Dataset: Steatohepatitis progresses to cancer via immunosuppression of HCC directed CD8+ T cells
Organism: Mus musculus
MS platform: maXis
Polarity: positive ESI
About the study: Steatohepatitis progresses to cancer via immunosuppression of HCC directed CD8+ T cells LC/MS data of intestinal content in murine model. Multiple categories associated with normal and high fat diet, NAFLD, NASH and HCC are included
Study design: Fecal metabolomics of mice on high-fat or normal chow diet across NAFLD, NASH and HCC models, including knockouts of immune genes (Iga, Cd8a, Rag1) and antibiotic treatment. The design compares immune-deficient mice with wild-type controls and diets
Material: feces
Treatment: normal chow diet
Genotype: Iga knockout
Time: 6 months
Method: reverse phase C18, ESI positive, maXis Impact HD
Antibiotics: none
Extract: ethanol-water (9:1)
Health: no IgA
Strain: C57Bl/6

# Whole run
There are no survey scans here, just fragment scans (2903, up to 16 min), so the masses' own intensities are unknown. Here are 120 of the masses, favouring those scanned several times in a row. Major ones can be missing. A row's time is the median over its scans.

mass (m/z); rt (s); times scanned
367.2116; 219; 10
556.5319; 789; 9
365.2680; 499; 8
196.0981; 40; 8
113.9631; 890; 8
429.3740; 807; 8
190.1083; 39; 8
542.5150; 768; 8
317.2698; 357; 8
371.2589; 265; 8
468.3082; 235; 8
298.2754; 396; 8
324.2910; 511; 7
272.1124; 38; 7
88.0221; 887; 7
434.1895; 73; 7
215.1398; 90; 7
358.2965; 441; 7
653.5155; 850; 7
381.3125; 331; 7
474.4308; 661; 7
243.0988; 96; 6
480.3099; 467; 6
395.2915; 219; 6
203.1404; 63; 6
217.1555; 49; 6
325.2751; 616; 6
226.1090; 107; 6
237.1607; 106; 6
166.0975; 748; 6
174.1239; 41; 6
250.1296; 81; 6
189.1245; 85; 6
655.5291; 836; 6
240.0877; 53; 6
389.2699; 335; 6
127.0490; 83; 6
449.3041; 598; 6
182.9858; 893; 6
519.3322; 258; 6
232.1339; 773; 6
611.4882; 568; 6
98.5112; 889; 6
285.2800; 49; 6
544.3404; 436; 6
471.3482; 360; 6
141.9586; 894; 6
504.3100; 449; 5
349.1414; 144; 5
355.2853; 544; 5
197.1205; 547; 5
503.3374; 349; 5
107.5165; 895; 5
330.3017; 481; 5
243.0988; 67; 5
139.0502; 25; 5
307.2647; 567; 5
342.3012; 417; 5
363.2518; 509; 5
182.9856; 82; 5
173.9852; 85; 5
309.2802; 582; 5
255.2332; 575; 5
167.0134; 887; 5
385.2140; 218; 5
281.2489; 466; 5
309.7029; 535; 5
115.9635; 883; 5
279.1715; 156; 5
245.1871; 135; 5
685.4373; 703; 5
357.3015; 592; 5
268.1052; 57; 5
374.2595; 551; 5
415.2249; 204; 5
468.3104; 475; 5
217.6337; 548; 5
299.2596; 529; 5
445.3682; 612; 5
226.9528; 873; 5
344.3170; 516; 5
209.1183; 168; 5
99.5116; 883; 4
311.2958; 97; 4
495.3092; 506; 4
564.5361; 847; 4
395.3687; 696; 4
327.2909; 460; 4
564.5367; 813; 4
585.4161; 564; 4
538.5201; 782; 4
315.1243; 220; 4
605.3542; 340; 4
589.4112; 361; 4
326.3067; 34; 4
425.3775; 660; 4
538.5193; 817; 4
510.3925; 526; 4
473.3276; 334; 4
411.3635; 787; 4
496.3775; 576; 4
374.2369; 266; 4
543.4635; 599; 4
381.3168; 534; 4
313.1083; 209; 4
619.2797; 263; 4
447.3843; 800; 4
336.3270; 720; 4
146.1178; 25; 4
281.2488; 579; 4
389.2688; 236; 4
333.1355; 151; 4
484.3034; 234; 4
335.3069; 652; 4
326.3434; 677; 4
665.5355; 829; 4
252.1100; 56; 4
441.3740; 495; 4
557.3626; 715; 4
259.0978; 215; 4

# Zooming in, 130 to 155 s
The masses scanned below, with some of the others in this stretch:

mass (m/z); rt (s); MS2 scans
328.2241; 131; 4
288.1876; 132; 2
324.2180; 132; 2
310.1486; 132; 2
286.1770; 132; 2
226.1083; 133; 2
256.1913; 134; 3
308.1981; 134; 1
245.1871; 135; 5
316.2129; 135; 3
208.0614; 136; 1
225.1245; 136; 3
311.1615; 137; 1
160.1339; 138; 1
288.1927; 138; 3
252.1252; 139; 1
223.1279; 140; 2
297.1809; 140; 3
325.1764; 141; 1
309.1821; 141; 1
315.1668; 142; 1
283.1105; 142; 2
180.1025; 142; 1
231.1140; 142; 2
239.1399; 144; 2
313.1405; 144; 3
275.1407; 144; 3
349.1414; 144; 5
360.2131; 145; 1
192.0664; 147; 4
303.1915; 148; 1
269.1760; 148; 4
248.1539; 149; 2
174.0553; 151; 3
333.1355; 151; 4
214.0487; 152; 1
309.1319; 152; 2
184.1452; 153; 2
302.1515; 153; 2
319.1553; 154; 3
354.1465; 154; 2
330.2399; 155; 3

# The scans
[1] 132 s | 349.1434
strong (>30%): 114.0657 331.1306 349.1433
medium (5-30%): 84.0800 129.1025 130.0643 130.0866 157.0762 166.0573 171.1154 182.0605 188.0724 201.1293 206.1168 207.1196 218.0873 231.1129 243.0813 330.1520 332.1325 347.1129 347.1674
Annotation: Precursor loses H2O to 331.1306. By mass alone: 157.0762 C10H9N2+, 130.0866 C6H12NO2+, 130.0643 C9H8N+, 129.1025 C6H13N2O+, 114.0657 C4H8N3O+, 84.0800 C5H10N+.

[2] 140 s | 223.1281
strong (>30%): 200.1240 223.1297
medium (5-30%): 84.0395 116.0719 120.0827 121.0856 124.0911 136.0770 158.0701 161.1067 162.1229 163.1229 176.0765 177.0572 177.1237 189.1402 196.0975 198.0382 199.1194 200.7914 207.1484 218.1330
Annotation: Precursor loses H2S to 189.1402. By mass alone: 163.1229 C10H15N2+, 162.1229 C6H16N3O2+, 121.0856 C5H13O3+.

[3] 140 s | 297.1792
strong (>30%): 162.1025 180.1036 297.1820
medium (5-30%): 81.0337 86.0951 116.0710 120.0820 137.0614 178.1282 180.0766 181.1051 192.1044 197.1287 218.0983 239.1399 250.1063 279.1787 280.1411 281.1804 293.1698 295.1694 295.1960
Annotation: By mass alone: 162.1025 C9H12N3+, 116.0710 C5H10NO2+, 81.0337 C5H5O+.

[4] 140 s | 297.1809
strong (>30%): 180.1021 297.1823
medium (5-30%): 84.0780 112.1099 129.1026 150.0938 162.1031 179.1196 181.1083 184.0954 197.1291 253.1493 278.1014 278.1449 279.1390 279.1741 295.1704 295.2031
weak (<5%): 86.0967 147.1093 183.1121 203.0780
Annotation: By mass alone: 129.1026 C6H13N2O+. Ranked ion formulas (unconfirmed): C15H25N2O4+, score 0.44.

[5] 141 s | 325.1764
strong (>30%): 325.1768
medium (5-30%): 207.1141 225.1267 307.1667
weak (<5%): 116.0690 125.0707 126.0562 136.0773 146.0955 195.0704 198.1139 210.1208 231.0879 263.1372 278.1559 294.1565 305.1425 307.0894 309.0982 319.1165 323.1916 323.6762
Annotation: Tentative composition C16H25N2O5+. A better scan would help confirm this.

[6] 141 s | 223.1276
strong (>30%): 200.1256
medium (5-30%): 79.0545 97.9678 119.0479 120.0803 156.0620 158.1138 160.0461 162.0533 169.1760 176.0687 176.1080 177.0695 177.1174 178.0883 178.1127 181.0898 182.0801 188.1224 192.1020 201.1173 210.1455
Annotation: By mass alone: 120.0803 C8H10N+, 79.0545 C6H7+.

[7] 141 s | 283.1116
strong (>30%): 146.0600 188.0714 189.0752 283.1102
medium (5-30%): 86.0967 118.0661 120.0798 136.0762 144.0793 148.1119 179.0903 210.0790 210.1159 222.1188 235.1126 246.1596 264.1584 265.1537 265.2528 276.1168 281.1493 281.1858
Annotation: By mass alone: 148.1119 C10H14N+, 136.0762 C8H10NO+, 86.0967 C5H12N+.

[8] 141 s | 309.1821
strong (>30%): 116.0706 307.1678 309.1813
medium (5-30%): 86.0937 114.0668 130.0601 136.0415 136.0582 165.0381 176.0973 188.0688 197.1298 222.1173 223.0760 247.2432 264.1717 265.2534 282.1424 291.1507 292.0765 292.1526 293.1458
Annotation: Tentative composition C16H25N2O4+.

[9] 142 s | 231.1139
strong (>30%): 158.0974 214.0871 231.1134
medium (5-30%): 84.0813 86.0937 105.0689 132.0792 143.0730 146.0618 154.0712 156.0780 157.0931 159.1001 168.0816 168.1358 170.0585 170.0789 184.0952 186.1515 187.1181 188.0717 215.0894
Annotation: The ion is C13H15N2O2+.

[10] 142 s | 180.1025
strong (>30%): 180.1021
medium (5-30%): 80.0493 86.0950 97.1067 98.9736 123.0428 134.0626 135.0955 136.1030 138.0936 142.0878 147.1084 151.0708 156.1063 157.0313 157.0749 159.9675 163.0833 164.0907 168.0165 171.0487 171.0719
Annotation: C10H14NO2+; most likely C10H13NO2 as [M+H]+. No structure assigned.

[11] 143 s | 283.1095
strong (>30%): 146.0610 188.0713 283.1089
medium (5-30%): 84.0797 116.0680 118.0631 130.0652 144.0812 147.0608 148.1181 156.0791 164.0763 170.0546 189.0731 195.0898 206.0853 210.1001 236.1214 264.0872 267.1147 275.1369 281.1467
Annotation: Tentative composition C16H15N2O3+. A better scan would help confirm this.

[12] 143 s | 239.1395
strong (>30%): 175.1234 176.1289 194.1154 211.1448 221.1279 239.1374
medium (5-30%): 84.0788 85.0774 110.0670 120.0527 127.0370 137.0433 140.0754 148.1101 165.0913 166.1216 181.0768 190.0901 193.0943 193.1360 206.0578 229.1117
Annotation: The ion is C12H19N2O3+.

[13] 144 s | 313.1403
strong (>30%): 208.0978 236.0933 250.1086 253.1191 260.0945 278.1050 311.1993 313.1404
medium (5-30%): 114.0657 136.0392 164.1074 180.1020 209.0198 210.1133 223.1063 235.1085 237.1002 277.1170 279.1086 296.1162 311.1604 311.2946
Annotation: Tentative composition C14H21N2O6+. A better scan would help confirm this.

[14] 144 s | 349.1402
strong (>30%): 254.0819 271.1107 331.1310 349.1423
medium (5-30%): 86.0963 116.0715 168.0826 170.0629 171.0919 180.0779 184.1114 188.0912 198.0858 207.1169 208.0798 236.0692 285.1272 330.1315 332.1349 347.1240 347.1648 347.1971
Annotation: By mass alone: 171.0919 C11H11N2+, 86.0963 C5H12N+.

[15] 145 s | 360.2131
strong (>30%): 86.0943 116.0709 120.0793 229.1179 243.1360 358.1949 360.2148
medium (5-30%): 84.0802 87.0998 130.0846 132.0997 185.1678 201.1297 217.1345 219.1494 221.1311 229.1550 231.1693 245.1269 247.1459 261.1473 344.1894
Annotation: Precursor loses C5H7NO3 to 231.1693. By mass alone: 116.0709 C5H10NO2+, 84.0802 C5H10N+.

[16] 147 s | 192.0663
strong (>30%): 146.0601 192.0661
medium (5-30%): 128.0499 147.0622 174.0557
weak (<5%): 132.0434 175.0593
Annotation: [M+H]+ of C10H9NO3, probably (2-oxo-2,3-dihydro-1H-indol-3-yl)acetic acid, O=C(O)CC1C(O)=Nc2ccccc21. Estimated probability 0.78.
Structure candidates for C10H9NO3 [M+H]+, most likely first:
  0.78 (2-oxo-2,3-dihydro-1H-indol-3-yl)acetic acid, O=C(O)CC1C(O)=Nc2ccccc21
  0.03 4-hydroxy-1,2-dihydroquinoline-2-carboxylic acid, O=C(O)C1C=C(O)c2ccccc2N1
  0.19 other
Peaks:
  128.0499 = C9H6N+
  146.0601 = C9H8NO+
  192.0661 = precursor

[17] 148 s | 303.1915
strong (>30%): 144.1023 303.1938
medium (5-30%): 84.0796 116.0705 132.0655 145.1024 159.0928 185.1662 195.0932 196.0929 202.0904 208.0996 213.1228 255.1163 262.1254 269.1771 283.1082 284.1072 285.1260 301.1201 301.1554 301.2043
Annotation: By mass alone: 144.1023 C7H14NO2+, 132.0655 C5H10NO3+, 116.0705 C5H10NO2+.

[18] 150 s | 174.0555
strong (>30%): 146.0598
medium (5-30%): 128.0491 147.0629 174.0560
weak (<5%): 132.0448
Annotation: Appears at about the same time as scan 16, and together they fit one molecule, C10H9NO3, as [M+H]+ there and [M+H-H2O]+ here. The ion is then C10H8NO2+.
Structure candidates for C10H7NO2 [M+H]+, most likely first:
  0.42 2-quinolinecarboxylic acid, O=C(O)c1ccc2ccccc2n1
  0.58 other
Peaks:
  128.0491 = C9H6N+
  146.0598 = C9H8NO+
  174.0560 = precursor

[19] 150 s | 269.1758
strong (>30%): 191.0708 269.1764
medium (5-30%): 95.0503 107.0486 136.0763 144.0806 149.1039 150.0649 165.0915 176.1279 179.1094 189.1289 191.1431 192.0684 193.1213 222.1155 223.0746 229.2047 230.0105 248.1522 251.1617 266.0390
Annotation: By mass alone: 165.0915 C10H13O2+, 144.0806 C10H10N+.

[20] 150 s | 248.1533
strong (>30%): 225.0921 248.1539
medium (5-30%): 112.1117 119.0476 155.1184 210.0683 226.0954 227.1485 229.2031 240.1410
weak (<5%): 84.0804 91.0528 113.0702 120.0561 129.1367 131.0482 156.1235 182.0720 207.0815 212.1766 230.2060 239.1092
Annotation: By mass alone: 155.1184 C8H15N2O+, 112.1117 C7H14N+, 84.0804 C5H10N+.

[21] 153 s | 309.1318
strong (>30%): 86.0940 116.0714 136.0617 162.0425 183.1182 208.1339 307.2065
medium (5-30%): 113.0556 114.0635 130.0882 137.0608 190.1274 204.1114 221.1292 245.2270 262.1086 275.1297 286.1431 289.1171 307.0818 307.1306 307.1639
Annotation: The ion is C12H17N6O4+. A better scan would help confirm this.

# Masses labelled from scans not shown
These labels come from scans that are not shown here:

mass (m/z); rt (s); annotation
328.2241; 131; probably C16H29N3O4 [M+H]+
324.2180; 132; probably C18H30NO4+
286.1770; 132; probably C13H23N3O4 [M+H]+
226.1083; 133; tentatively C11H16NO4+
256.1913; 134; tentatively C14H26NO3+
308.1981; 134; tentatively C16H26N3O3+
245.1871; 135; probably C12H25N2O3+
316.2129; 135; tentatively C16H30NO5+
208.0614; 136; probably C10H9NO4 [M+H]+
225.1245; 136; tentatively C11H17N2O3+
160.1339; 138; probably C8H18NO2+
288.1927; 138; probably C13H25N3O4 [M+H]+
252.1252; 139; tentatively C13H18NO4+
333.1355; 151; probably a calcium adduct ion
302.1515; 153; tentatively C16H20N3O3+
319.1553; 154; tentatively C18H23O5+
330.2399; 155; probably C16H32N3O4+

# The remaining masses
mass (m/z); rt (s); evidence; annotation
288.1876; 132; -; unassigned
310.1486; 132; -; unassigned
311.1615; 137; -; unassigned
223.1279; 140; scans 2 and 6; unassigned
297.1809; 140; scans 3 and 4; unassigned
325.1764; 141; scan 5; tentatively C16H25N2O5+
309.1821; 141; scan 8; tentatively C16H25N2O4+
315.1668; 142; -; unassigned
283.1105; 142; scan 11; tentatively C16H15N2O3+
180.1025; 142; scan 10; probably C10H13NO2 [M+H]+
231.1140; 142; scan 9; probably C13H15N2O2+
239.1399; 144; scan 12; probably C12H19N2O3+
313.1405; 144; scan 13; tentatively C14H21N2O6+
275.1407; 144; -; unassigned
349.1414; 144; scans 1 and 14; unassigned
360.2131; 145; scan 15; unassigned
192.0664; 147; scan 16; likely (2-oxo-2,3-dihydro-1H-indol-3-yl)acetic acid, C10H9NO3 [M+H]+
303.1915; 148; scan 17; unassigned
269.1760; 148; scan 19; unassigned
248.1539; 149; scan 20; unassigned
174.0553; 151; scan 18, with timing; probably [M+H-H2O]+ of the molecule that gives 192.0664 (likely (2-oxo-2,3-dihydro-1H-indol-3-yl)acetic acid)
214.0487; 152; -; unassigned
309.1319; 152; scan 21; probably C12H17N6O4+
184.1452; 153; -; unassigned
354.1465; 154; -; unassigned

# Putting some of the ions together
- At 147 s, 2 masses probably come from one molecule, likely (2-oxo-2,3-dihydro-1H-indol-3-yl)acetic acid (C10H9NO3): 192.0664 [M+H]+ and 174.0553 [M+H-H2O]+.